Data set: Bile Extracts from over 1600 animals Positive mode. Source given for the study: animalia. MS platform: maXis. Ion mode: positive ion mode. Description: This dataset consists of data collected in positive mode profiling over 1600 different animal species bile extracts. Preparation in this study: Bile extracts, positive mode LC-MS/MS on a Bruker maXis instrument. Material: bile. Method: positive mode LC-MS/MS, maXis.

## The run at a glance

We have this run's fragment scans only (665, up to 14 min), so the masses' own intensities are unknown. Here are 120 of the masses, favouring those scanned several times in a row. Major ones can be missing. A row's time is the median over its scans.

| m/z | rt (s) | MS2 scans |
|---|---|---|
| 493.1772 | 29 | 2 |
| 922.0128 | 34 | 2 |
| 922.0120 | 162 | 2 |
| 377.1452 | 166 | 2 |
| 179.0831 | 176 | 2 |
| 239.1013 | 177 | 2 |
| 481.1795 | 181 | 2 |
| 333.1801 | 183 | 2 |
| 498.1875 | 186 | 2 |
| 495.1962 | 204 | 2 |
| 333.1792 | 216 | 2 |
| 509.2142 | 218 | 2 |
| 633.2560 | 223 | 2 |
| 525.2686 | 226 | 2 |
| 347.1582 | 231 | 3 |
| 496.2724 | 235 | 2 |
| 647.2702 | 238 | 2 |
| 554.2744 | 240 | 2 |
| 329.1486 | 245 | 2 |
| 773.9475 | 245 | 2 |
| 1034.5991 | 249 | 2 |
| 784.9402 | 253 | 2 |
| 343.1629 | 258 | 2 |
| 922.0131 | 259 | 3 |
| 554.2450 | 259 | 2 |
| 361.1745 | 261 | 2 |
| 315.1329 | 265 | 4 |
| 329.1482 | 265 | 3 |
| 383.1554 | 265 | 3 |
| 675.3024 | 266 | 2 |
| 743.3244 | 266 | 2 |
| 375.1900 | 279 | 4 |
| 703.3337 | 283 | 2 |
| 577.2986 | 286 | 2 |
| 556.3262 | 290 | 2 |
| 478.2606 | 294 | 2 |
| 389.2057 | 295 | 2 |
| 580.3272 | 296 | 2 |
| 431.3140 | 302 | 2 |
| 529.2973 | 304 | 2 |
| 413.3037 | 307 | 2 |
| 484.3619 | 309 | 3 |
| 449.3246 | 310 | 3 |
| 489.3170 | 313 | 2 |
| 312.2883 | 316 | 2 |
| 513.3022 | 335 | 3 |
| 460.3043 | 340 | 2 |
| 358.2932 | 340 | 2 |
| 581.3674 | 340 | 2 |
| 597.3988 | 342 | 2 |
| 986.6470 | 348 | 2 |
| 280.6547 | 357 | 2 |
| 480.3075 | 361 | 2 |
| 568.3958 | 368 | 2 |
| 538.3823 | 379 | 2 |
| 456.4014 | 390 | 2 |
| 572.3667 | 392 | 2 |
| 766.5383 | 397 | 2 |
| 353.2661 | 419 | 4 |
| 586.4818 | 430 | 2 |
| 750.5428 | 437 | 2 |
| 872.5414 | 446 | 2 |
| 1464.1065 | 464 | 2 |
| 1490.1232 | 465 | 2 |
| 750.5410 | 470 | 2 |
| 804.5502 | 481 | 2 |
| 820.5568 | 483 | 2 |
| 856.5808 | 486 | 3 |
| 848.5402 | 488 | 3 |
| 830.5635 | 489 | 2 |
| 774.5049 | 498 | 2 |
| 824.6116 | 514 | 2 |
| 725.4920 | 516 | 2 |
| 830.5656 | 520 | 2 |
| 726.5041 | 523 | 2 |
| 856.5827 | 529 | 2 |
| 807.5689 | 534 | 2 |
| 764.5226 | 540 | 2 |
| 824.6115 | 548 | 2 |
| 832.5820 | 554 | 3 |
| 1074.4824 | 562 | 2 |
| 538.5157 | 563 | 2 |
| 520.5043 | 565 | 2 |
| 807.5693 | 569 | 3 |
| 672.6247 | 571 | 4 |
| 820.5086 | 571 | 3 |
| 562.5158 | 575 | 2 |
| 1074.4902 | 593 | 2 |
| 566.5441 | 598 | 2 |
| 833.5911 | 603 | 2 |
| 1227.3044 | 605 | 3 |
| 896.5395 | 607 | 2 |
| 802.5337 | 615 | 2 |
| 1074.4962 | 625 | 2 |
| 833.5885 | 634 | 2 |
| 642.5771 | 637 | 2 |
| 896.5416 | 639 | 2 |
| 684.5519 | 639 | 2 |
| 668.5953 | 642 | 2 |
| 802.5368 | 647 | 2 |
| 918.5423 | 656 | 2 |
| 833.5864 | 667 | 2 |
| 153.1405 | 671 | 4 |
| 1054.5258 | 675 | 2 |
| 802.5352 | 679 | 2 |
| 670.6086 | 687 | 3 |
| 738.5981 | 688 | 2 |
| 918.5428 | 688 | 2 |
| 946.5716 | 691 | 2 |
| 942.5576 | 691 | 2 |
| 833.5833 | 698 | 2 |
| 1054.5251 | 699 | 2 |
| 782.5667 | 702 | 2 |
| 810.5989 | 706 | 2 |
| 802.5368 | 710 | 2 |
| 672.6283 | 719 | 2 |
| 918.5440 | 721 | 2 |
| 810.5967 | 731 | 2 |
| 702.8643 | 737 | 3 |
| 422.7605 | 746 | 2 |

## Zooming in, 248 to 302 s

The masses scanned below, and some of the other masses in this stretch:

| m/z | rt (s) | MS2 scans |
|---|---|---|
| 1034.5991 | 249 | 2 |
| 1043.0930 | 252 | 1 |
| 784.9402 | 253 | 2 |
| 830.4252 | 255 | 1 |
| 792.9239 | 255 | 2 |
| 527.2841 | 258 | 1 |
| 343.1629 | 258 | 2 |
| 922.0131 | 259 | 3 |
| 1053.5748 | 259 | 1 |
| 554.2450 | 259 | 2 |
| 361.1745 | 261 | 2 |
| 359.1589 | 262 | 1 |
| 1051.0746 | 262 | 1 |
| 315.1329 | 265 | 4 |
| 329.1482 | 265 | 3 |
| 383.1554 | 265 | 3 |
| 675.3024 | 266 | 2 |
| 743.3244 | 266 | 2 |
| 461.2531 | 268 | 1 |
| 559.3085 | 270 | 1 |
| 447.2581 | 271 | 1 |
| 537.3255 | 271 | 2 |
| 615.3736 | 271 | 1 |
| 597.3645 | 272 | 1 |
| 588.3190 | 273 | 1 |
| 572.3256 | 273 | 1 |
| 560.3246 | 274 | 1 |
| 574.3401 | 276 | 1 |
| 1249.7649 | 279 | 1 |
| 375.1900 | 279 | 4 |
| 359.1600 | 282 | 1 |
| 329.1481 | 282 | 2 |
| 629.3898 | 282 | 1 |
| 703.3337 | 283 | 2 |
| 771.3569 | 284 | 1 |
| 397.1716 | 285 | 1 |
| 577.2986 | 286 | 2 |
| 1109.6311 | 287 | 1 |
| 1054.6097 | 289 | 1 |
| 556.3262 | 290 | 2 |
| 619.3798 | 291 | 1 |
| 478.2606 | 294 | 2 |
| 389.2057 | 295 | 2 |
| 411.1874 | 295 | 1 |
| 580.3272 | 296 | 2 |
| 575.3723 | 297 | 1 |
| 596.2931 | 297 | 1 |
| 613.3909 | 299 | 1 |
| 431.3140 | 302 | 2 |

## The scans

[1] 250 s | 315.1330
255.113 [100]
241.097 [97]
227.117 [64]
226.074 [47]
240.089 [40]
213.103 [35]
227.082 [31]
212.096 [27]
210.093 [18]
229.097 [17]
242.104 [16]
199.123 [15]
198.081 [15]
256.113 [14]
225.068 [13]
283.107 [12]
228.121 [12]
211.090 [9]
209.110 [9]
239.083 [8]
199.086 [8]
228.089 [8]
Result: C17H19N2O4+; most likely C17H18N2O4 as [M+H]+. No structure assigned. Estimated probability 0.93.
Peak formulas, by exact mass:
m/z 283.107 C16H15N2O3+ (loss of CH4O)
m/z 255.113 C15H15N2O2+ (loss of C2H4O2)
m/z 242.104 C14H14N2O2+•
m/z 241.097 C14H13N2O2+ (loss of C3H6O2)
m/z 240.089 C14H12N2O2+•
m/z 229.097 C13H13N2O2+ (loss of C4H6O2)
m/z 227.117 C14H15N2O+ (loss of C3H4O3)
m/z 227.082 C13H11N2O2+ (loss of C4H8O2)
m/z 226.074 C13H10N2O2+•
m/z 213.103 C13H13N2O+
m/z 199.123 C13H15N2+
m/z 199.086 C12H11N2O+

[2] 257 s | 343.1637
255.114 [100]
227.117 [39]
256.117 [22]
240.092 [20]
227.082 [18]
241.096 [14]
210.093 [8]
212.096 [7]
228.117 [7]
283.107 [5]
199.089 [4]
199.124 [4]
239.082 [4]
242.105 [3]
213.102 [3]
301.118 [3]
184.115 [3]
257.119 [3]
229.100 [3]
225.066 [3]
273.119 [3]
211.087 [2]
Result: C19H23N2O4+; most likely C19H22N2O4 as [M+H]+. No structure assigned. Estimated probability 0.81.
Peak formulas, by exact mass:
m/z 283.107 C16H15N2O3+ (loss of C3H8O)
m/z 255.114 C15H15N2O2+ (loss of C4H8O2)
m/z 241.096 C14H13N2O2+
m/z 227.117 C14H15N2O+
m/z 227.082 C13H11N2O2+

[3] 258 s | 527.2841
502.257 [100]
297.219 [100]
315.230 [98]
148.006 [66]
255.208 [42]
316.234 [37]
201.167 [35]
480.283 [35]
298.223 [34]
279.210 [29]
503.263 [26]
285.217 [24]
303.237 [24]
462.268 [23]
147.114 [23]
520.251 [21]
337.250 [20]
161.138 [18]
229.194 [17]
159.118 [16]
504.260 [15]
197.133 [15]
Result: Ion formula C27H43O10+; adduct and structure open. Some main peaks are unassigned, so the spectrum may be mixed.

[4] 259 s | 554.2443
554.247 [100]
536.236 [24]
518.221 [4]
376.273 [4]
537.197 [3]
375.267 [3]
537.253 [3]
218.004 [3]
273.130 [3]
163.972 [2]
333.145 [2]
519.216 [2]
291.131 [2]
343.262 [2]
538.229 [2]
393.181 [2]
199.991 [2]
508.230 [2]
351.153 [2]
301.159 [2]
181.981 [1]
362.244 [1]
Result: Ion formula probably C29H36N3O8+. A better scan would help confirm this. Estimated probability 0.68.
Peak formulas, by exact mass:
m/z 554.247 precursor
m/z 536.236 C29H34N3O7+ (loss of H2O)
m/z 393.181 C23H25N2O4+
m/z 376.273 C25H34N3+
m/z 375.267 C27H35O+
m/z 351.153 C17H23N2O6+
m/z 333.145 C17H21N2O5+
m/z 273.130 C8H21N2O8+
m/z 218.004 C5H4N3O7+

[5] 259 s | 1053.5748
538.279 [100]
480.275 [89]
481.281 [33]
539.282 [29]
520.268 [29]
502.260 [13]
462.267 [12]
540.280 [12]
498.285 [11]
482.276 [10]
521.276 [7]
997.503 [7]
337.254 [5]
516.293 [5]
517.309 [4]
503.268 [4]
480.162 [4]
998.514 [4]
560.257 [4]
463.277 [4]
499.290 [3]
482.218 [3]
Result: Ion formula C52H90N2NaO14S2+; adduct and structure open. Some main peaks are unassigned, so the spectrum may be mixed.

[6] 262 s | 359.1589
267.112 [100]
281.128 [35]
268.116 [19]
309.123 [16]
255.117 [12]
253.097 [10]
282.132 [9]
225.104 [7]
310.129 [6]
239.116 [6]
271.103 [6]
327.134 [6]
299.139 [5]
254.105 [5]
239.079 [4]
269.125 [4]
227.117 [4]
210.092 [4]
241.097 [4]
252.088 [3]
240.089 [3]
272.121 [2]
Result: Ion formula probably C19H23N2O5+. Estimated probability 0.61.
Peak formulas, by exact mass:
m/z 327.134 C18H19N2O4+ (loss of CH4O)
m/z 309.123 C18H17N2O3+
m/z 299.139 C17H19N2O3+ (loss of C2H4O2)
m/z 281.128 C17H17N2O2+ (loss of C2H6O3)
m/z 267.112 C16H15N2O2+ (loss of C3H8O3)
m/z 253.097 C15H13N2O2+
m/z 239.116 C15H15N2O+

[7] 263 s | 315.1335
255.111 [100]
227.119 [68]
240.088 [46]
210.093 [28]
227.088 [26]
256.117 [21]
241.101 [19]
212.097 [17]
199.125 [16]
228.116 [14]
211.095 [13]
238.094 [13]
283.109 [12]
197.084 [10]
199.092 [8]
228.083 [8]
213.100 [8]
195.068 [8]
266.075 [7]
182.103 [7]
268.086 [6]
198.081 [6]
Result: C17H19N2O4+; most likely C17H18N2O4 as [M+H]+. No structure assigned. Estimated probability 0.95.
Peak formulas, by exact mass:
m/z 255.111 C15H15N2O2+ (loss of C2H4O2)
m/z 240.088 C14H12N2O2+•
m/z 238.094 C11H14N2O4+•
m/z 227.119 C14H15N2O+ (loss of C3H4O3)
m/z 197.084 C13H11NO+•
Possible structures for C17H18N2O4 [M+H]+ (probability):
26% DMCM, CCc1c(C(=O)OC)ncc2[nH]c3cc(OC)c(OC)cc3c12
74% something else

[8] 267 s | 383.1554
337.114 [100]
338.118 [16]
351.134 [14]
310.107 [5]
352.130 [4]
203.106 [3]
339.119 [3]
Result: C19H24N2NaO5+; most likely C19H24N2O5 as [M+Na]+. No structure assigned. This ion alone may not settle the call. Estimated probability 0.84.
Peak formulas, by exact mass:
m/z 337.114 C17H18N2NaO4+ (loss of C2H6O)
m/z 310.107 C18H16NO4+

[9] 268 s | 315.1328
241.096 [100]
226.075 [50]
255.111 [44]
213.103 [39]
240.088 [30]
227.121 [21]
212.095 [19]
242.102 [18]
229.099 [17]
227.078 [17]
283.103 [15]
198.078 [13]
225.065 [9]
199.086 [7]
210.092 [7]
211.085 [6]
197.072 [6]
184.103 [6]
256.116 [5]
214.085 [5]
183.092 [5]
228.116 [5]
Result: C17H19N2O4+; most likely C17H18N2O4 as [M+H]+. No structure assigned. Estimated probability 0.91.
Peak formulas, by exact mass:
m/z 255.111 C15H15N2O2+ (loss of C2H4O2)
m/z 241.096 C14H13N2O2+ (loss of C3H6O2)
m/z 240.088 C14H12N2O2+•
m/z 226.075 C13H10N2O2+•
m/z 225.065 C13H9N2O2+ (loss of C4H10O2)
m/z 214.085 C13H12NO2+
m/z 213.103 C13H13N2O+
m/z 212.095 C13H12N2O+•
m/z 211.085 C13H11N2O+
m/z 210.092 C14H12NO+
m/z 199.086 C12H11N2O+
m/z 198.078 C12H10N2O+•
m/z 183.092 C12H11N2+

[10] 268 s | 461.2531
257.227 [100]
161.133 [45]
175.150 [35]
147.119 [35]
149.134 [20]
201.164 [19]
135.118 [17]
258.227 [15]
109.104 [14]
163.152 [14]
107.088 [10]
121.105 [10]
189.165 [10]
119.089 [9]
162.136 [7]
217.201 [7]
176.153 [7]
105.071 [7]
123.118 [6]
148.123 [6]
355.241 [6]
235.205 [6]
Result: Ion formula probably C26H37O7+.

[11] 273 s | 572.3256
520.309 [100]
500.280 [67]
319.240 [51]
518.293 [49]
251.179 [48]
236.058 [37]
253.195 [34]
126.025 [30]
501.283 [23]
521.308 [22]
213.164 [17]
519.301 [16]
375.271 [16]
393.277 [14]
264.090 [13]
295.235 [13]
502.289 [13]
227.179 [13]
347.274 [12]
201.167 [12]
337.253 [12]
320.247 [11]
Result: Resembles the [M+H]+ spectrum of a known compound (CC(CCC(O)C(C)C(=O)NCCS(=O)(=O)O)C1CCC2C3C(O)CC4CC(O)CCC4(C)C3CC(O)C12C, m/z 574.3408); the precursor differs by -H2. (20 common, 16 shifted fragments) So [M+H]+ of C29H49NO8S. Suggests two fewer hydrogens (one more ring or double bond). The formula is firmer than the structure.
Peak formulas, by exact mass:
m/z 521.308 C29H45O8+
m/z 518.293 C29H44NO5S+ (loss of 3 H2O)
m/z 500.280 C29H42NO4S+
m/z 393.277 C27H37O2+
m/z 347.274 C26H35+
m/z 337.253 C21H37OS+
m/z 264.090 C10H18NO5S+
m/z 253.195 C19H25+
m/z 251.179 C19H23+
m/z 236.058 C8H14NO5S+
m/z 227.179 C17H23+
m/z 213.164 C16H21+
m/z 201.167 C12H25S+

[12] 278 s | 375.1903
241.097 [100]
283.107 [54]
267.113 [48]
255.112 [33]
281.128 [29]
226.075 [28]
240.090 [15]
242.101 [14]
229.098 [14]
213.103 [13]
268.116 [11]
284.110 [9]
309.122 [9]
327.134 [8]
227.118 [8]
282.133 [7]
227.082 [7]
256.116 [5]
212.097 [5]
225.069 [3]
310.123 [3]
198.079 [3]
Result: C20H27N2O5+; most likely C20H26N2O5 as [M+H]+. No structure assigned. Estimated probability 0.92.
Peak formulas, by exact mass:
m/z 327.134 C18H19N2O4+
m/z 309.122 C18H17N2O3+
m/z 281.128 C17H17N2O2+
m/z 255.112 C15H15N2O2+
m/z 241.097 C14H13N2O2+
m/z 240.090 C14H12N2O2+•
m/z 229.098 C13H13N2O2+
m/z 227.118 C14H15N2O+
m/z 227.082 C13H11N2O2+
m/z 226.075 C13H10N2O2+•
m/z 213.103 C13H13N2O+

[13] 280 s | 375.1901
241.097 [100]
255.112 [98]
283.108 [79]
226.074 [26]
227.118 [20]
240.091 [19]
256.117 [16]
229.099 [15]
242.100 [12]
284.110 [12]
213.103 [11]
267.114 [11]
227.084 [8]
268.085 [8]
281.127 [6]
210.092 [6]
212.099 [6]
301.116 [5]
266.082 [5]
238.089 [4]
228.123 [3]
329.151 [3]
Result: C20H27N2O5+; most likely C20H26N2O5 as [M+H]+. No structure assigned. Estimated probability 0.95.
Peak formulas, by exact mass:
m/z 301.116 C16H17N2O4+ (loss of C4H10O)
m/z 281.127 C17H17N2O2+
m/z 255.112 C15H15N2O2+
m/z 241.097 C14H13N2O2+
m/z 227.118 C14H15N2O+
m/z 227.084 C18H11+
m/z 226.074 C13H10N2O2+•
m/z 213.103 C13H13N2O+
m/z 210.092 C14H12NO+

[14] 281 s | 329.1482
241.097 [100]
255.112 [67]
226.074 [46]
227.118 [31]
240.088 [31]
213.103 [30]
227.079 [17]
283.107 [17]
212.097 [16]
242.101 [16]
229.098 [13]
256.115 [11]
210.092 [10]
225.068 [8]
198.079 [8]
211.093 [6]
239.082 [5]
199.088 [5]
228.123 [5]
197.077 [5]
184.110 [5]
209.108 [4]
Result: C18H21N2O4+; most likely C18H20N2O4 as [M+H]+. No structure assigned. Estimated probability 0.90.
Peak formulas, by exact mass:
m/z 283.107 C16H15N2O3+ (loss of C2H6O)
m/z 255.112 C15H15N2O2+ (loss of C3H6O2)
m/z 241.097 C14H13N2O2+ (loss of C4H8O2)
m/z 240.088 C14H12N2O2+•
m/z 239.082 C14H11N2O2+ (loss of C4H10O2)
m/z 229.098 C13H13N2O2+
m/z 227.118 C14H15N2O+
m/z 226.074 C13H10N2O2+•
m/z 213.103 C13H13N2O+

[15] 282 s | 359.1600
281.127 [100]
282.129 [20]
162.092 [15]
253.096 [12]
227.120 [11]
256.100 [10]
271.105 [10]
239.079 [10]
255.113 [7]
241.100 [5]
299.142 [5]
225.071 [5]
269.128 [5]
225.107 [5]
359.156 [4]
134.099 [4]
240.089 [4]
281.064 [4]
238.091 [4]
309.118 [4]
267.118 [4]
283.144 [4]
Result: Ion formula probably C19H23N2O5+. Estimated probability 0.57.
Peak formulas, by exact mass:
m/z 359.156 precursor
m/z 281.127 C17H17N2O2+ (loss of C2H6O3)
m/z 269.128 C16H17N2O2+ (loss of C3H6O3)
m/z 256.100 C18H12N2+•
m/z 255.113 C15H15N2O2+
m/z 253.096 C15H13N2O2+
Possible structures for C19H22N2O5 [M+H]+ (probability):
14% CCCc1c2c(cc3c(=O)ccoc13)C(=NOC)CC(C(=O)O)N2CC
86% something else

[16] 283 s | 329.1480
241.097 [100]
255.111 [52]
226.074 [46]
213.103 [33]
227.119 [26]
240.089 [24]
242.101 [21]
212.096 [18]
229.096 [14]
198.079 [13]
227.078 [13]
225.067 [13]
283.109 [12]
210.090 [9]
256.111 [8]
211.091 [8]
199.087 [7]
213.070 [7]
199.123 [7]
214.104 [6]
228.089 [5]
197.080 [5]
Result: C18H21N2O4+; most likely C18H20N2O4 as [M+H]+. No structure assigned. Estimated probability 0.90.
Peak formulas, by exact mass:
m/z 283.109 C16H15N2O3+ (loss of C2H6O)
m/z 255.111 C15H15N2O2+ (loss of C3H6O2)
m/z 241.097 C14H13N2O2+ (loss of C4H8O2)
m/z 240.089 C14H12N2O2+•
m/z 229.096 C13H13N2O2+
m/z 227.119 C14H15N2O+
m/z 226.074 C13H10N2O2+•
m/z 213.103 C13H13N2O+
m/z 213.070 C17H9+
m/z 210.090 C14H12NO+
m/z 199.123 C13H15N2+
m/z 199.087 C12H11N2O+
m/z 198.079 C12H10N2O+•
m/z 197.080 C10H13O4+

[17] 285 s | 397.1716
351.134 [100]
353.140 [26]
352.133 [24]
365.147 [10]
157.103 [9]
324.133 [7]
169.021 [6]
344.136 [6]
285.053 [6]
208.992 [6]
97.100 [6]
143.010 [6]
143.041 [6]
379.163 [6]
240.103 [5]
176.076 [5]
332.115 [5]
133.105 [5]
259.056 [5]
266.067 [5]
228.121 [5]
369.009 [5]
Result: Ion formula probably C20H26N2NaO5+. This ion alone may not settle the call.

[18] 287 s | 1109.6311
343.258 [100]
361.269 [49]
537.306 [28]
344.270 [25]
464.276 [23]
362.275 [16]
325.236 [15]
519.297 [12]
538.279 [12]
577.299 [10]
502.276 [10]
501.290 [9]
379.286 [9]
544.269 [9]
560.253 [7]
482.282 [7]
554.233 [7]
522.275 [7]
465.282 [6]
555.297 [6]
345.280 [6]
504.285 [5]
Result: C56H98N2NaO14S2+; most likely C28H49NO7S as [2M+Na]+. No structure assigned. This ion alone may not settle the call. Estimated probability 0.75.

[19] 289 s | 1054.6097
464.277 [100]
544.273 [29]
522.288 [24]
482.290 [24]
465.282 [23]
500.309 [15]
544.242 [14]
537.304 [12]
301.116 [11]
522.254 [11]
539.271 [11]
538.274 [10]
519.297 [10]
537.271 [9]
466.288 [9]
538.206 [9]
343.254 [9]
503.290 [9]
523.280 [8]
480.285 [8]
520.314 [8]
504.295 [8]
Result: [2M+NH4]+ of C26H46O8S; a weak lead is CC(CCC(CCO)OS(=O)(=O)O)C1CCC2C3C(O)CC4CC(O)CCC4(C)C3CC(O)C12C or something close to it. Estimated probability 0.63. Class: Steroids and steroid derivatives. This ion alone may not settle the call.
Peak formulas, by exact mass:
m/z 464.277 C29H38NO4+

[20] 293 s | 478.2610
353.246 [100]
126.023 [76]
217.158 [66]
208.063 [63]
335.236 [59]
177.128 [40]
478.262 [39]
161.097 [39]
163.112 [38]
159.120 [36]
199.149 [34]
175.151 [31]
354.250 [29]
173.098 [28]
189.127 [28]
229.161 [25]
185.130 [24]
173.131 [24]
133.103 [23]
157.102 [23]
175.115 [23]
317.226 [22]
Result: C26H40NO5S+; most likely C26H39NO5S as [M+H]+. No structure assigned. Estimated probability 0.90. Class: Steroids and steroid derivatives.
Peak formulas, by exact mass:
m/z 478.262 precursor
m/z 353.246 C24H33O2+
m/z 335.236 C24H31O+
m/z 317.226 C24H29+
m/z 229.161 C13H25OS+
m/z 217.158 C15H21O+
m/z 208.063 C7H14NO4S+
m/z 199.149 C15H19+
m/z 189.127 C13H17O+
m/z 177.128 C12H17O+
m/z 175.151 C10H23S+
m/z 175.115 C9H19OS+
m/z 173.098 C9H17OS+
m/z 163.112 C11H15O+
m/z 161.097 C11H13O+
m/z 159.120 C9H19S+
m/z 126.023 C2H8NO3S+
Possible structures (probability):
17% CC(CCC(=O)NCCS(=O)(=O)O)C1CCC2C3C=CC4=CC(=O)CCC4(C)C3CCC12C as [M+H]+ (in silico)
6% CC(CCC(=O)NCCS(=O)(=O)O)C1CCC2C3C(O)CC4=CC(=O)CCC4(C)C3CCC12C as [M+H-H2O]+
77% something else

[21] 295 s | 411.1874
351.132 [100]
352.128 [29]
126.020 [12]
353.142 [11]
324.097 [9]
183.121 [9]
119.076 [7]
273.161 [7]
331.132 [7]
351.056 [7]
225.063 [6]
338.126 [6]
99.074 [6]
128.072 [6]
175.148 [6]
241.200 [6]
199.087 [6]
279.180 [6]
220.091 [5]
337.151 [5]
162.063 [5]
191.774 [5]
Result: Ion formula probably C21H28N2NaO5+. This ion alone may not settle the call. Estimated probability 0.65.
Peak formulas, by exact mass:
m/z 352.128 C19H21NaO5+•
m/z 351.132 C18H20N2NaO4+ (loss of C3H8O)
m/z 337.151 C18H22N2NaO3+ (loss of C3H6O2)
m/z 225.063 C11H10N2NaO2+
m/z 199.087 C12H11N2O+
m/z 175.148 C13H19+

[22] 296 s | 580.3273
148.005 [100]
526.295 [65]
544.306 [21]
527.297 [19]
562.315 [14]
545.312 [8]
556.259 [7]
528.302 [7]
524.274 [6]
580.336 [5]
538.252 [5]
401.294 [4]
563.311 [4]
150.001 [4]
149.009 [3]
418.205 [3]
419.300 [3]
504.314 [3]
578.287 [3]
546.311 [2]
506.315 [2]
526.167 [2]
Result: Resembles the [M+Na]+ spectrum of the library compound (CC(CCC(O)C(C)C(=O)NCCS(=O)(=O)O)C1CCC2C3C(O)CC4CC(O)CCC4(C)C3CC(O)C12C, m/z 596.3228); the precursor differs by -O. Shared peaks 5, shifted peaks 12. Formula C29H51NO7S, [M+Na]+. Treat the relationship as a lead only.
Peak formulas, by exact mass:
m/z 562.315 C29H49NNaO6S+ (loss of H2O)
m/z 148.005 C4H6NO3S+

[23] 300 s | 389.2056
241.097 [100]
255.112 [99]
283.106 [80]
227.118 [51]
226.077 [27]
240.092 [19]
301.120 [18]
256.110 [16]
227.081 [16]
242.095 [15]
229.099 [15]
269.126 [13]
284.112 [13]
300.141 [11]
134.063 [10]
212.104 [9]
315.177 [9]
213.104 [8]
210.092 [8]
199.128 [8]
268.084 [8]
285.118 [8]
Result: C21H29N2O5+; most likely C21H28N2O5 as [M+H]+. No structure assigned. Estimated probability 0.74.
Peak formulas, by exact mass:
m/z 269.126 C13H19NO5+•
m/z 256.110 C19H14N+
m/z 255.112 C15H15N2O2+
m/z 242.095 C18H12N+
m/z 241.097 C14H13N2O2+
m/z 240.092 C19H12+•
m/z 227.118 C14H15N2O+
m/z 227.081 C13H11N2O2+
m/z 226.077 C18H10+•
m/z 210.092 C14H12NO+
Possible structures for C21H28N2O5 [M+H]+ (probability):
22% CCOC(=O)CCc1c(C(=O)OCC)[nH]c(C=C2NC(=O)C(C)=C2CC)c1C
15% CCOC(=O)CCc1c(C=C2NC(=O)C(C)=C2CC)[nH]c(C(=O)OCC)c1C
63% something else

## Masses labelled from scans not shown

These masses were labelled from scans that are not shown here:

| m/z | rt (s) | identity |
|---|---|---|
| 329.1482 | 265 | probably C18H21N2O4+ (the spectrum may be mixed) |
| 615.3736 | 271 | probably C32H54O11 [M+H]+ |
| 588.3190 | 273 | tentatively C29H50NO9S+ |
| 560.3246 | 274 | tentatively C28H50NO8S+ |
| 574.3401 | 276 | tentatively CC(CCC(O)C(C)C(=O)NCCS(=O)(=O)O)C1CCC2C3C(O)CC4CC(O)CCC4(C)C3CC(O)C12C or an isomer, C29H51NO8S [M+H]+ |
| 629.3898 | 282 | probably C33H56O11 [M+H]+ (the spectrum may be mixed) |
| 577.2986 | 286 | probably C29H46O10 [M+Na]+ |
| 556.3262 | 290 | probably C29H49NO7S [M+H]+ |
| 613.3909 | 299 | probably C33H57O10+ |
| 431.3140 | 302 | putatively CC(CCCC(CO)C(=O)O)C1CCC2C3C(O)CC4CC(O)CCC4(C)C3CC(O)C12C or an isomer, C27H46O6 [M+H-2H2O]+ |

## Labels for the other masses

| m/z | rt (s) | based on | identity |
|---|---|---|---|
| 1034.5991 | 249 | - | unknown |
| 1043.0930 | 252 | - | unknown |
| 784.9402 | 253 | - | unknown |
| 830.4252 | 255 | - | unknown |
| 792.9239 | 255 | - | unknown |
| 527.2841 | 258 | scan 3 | probably C27H43O10+ (the spectrum may be mixed) |
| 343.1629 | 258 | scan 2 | probably C19H22N2O4 [M+H]+ |
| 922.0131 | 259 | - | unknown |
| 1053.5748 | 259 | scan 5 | probably C52H90N2NaO14S2+ (the spectrum may be mixed) |
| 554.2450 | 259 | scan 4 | tentatively C29H36N3O8+ |
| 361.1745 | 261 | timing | probably [M+H]+ of the molecule that gives 383.1554 (C19H24N2O5) |
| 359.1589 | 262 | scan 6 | tentatively C19H23N2O5+ |
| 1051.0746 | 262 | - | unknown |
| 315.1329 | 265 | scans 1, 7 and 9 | probably C17H18N2O4 [M+H]+ |
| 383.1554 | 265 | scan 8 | probably C19H24N2O5 [M+Na]+ |
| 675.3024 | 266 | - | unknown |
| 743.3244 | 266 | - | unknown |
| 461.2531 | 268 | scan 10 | tentatively C26H37O7+ |
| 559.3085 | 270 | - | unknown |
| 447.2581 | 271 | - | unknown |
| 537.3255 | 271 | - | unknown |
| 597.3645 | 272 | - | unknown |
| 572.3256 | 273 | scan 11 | probably C29H49NO8S [M+H]+ |
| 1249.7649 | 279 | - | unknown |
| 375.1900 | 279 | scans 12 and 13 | probably C20H26N2O5 [M+H]+ |
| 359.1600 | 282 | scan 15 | tentatively C19H23N2O5+ |
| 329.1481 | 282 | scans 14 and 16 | probably C18H20N2O4 [M+H]+ |
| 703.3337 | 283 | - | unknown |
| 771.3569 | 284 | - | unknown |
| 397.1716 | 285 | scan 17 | tentatively C20H26N2NaO5+ |
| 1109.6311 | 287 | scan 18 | probably C28H49NO7S [2M+Na]+ |
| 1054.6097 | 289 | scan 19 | tentatively CC(CCC(CCO)OS(=O)(=O)O)C1CCC2C3C(O)CC4CC(O)CCC4(C)C3CC(O)C12C or an isomer, C26H46O8S [2M+NH4]+ |
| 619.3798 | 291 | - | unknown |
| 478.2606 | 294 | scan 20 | probably C26H39NO5S [M+H]+ |
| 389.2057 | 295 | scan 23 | probably C21H28N2O5 [M+H]+ |
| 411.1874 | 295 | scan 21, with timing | probably [M+Na]+ of the molecule that gives 389.2057 (C21H28N2O5) |
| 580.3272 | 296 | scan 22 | probably C29H51NO7S [M+Na]+ |
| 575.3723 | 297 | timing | probably [M+NH4]+ of the molecule that gives 580.3272 (C29H51NO7S) |
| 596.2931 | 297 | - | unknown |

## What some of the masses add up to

- At 265 s, 2 masses probably come from one molecule, C19H24N2O5: 383.1554 [M+Na]+ and 361.1745 [M+H]+.
- At 295 s, 2 masses probably come from one molecule, C21H28N2O5: 389.2057 [M+H]+ and 411.1874 [M+Na]+.
- At 296 s, 2 masses probably come from one molecule, C29H51NO7S: 580.3272 [M+Na]+ and 575.3723 [M+NH4]+.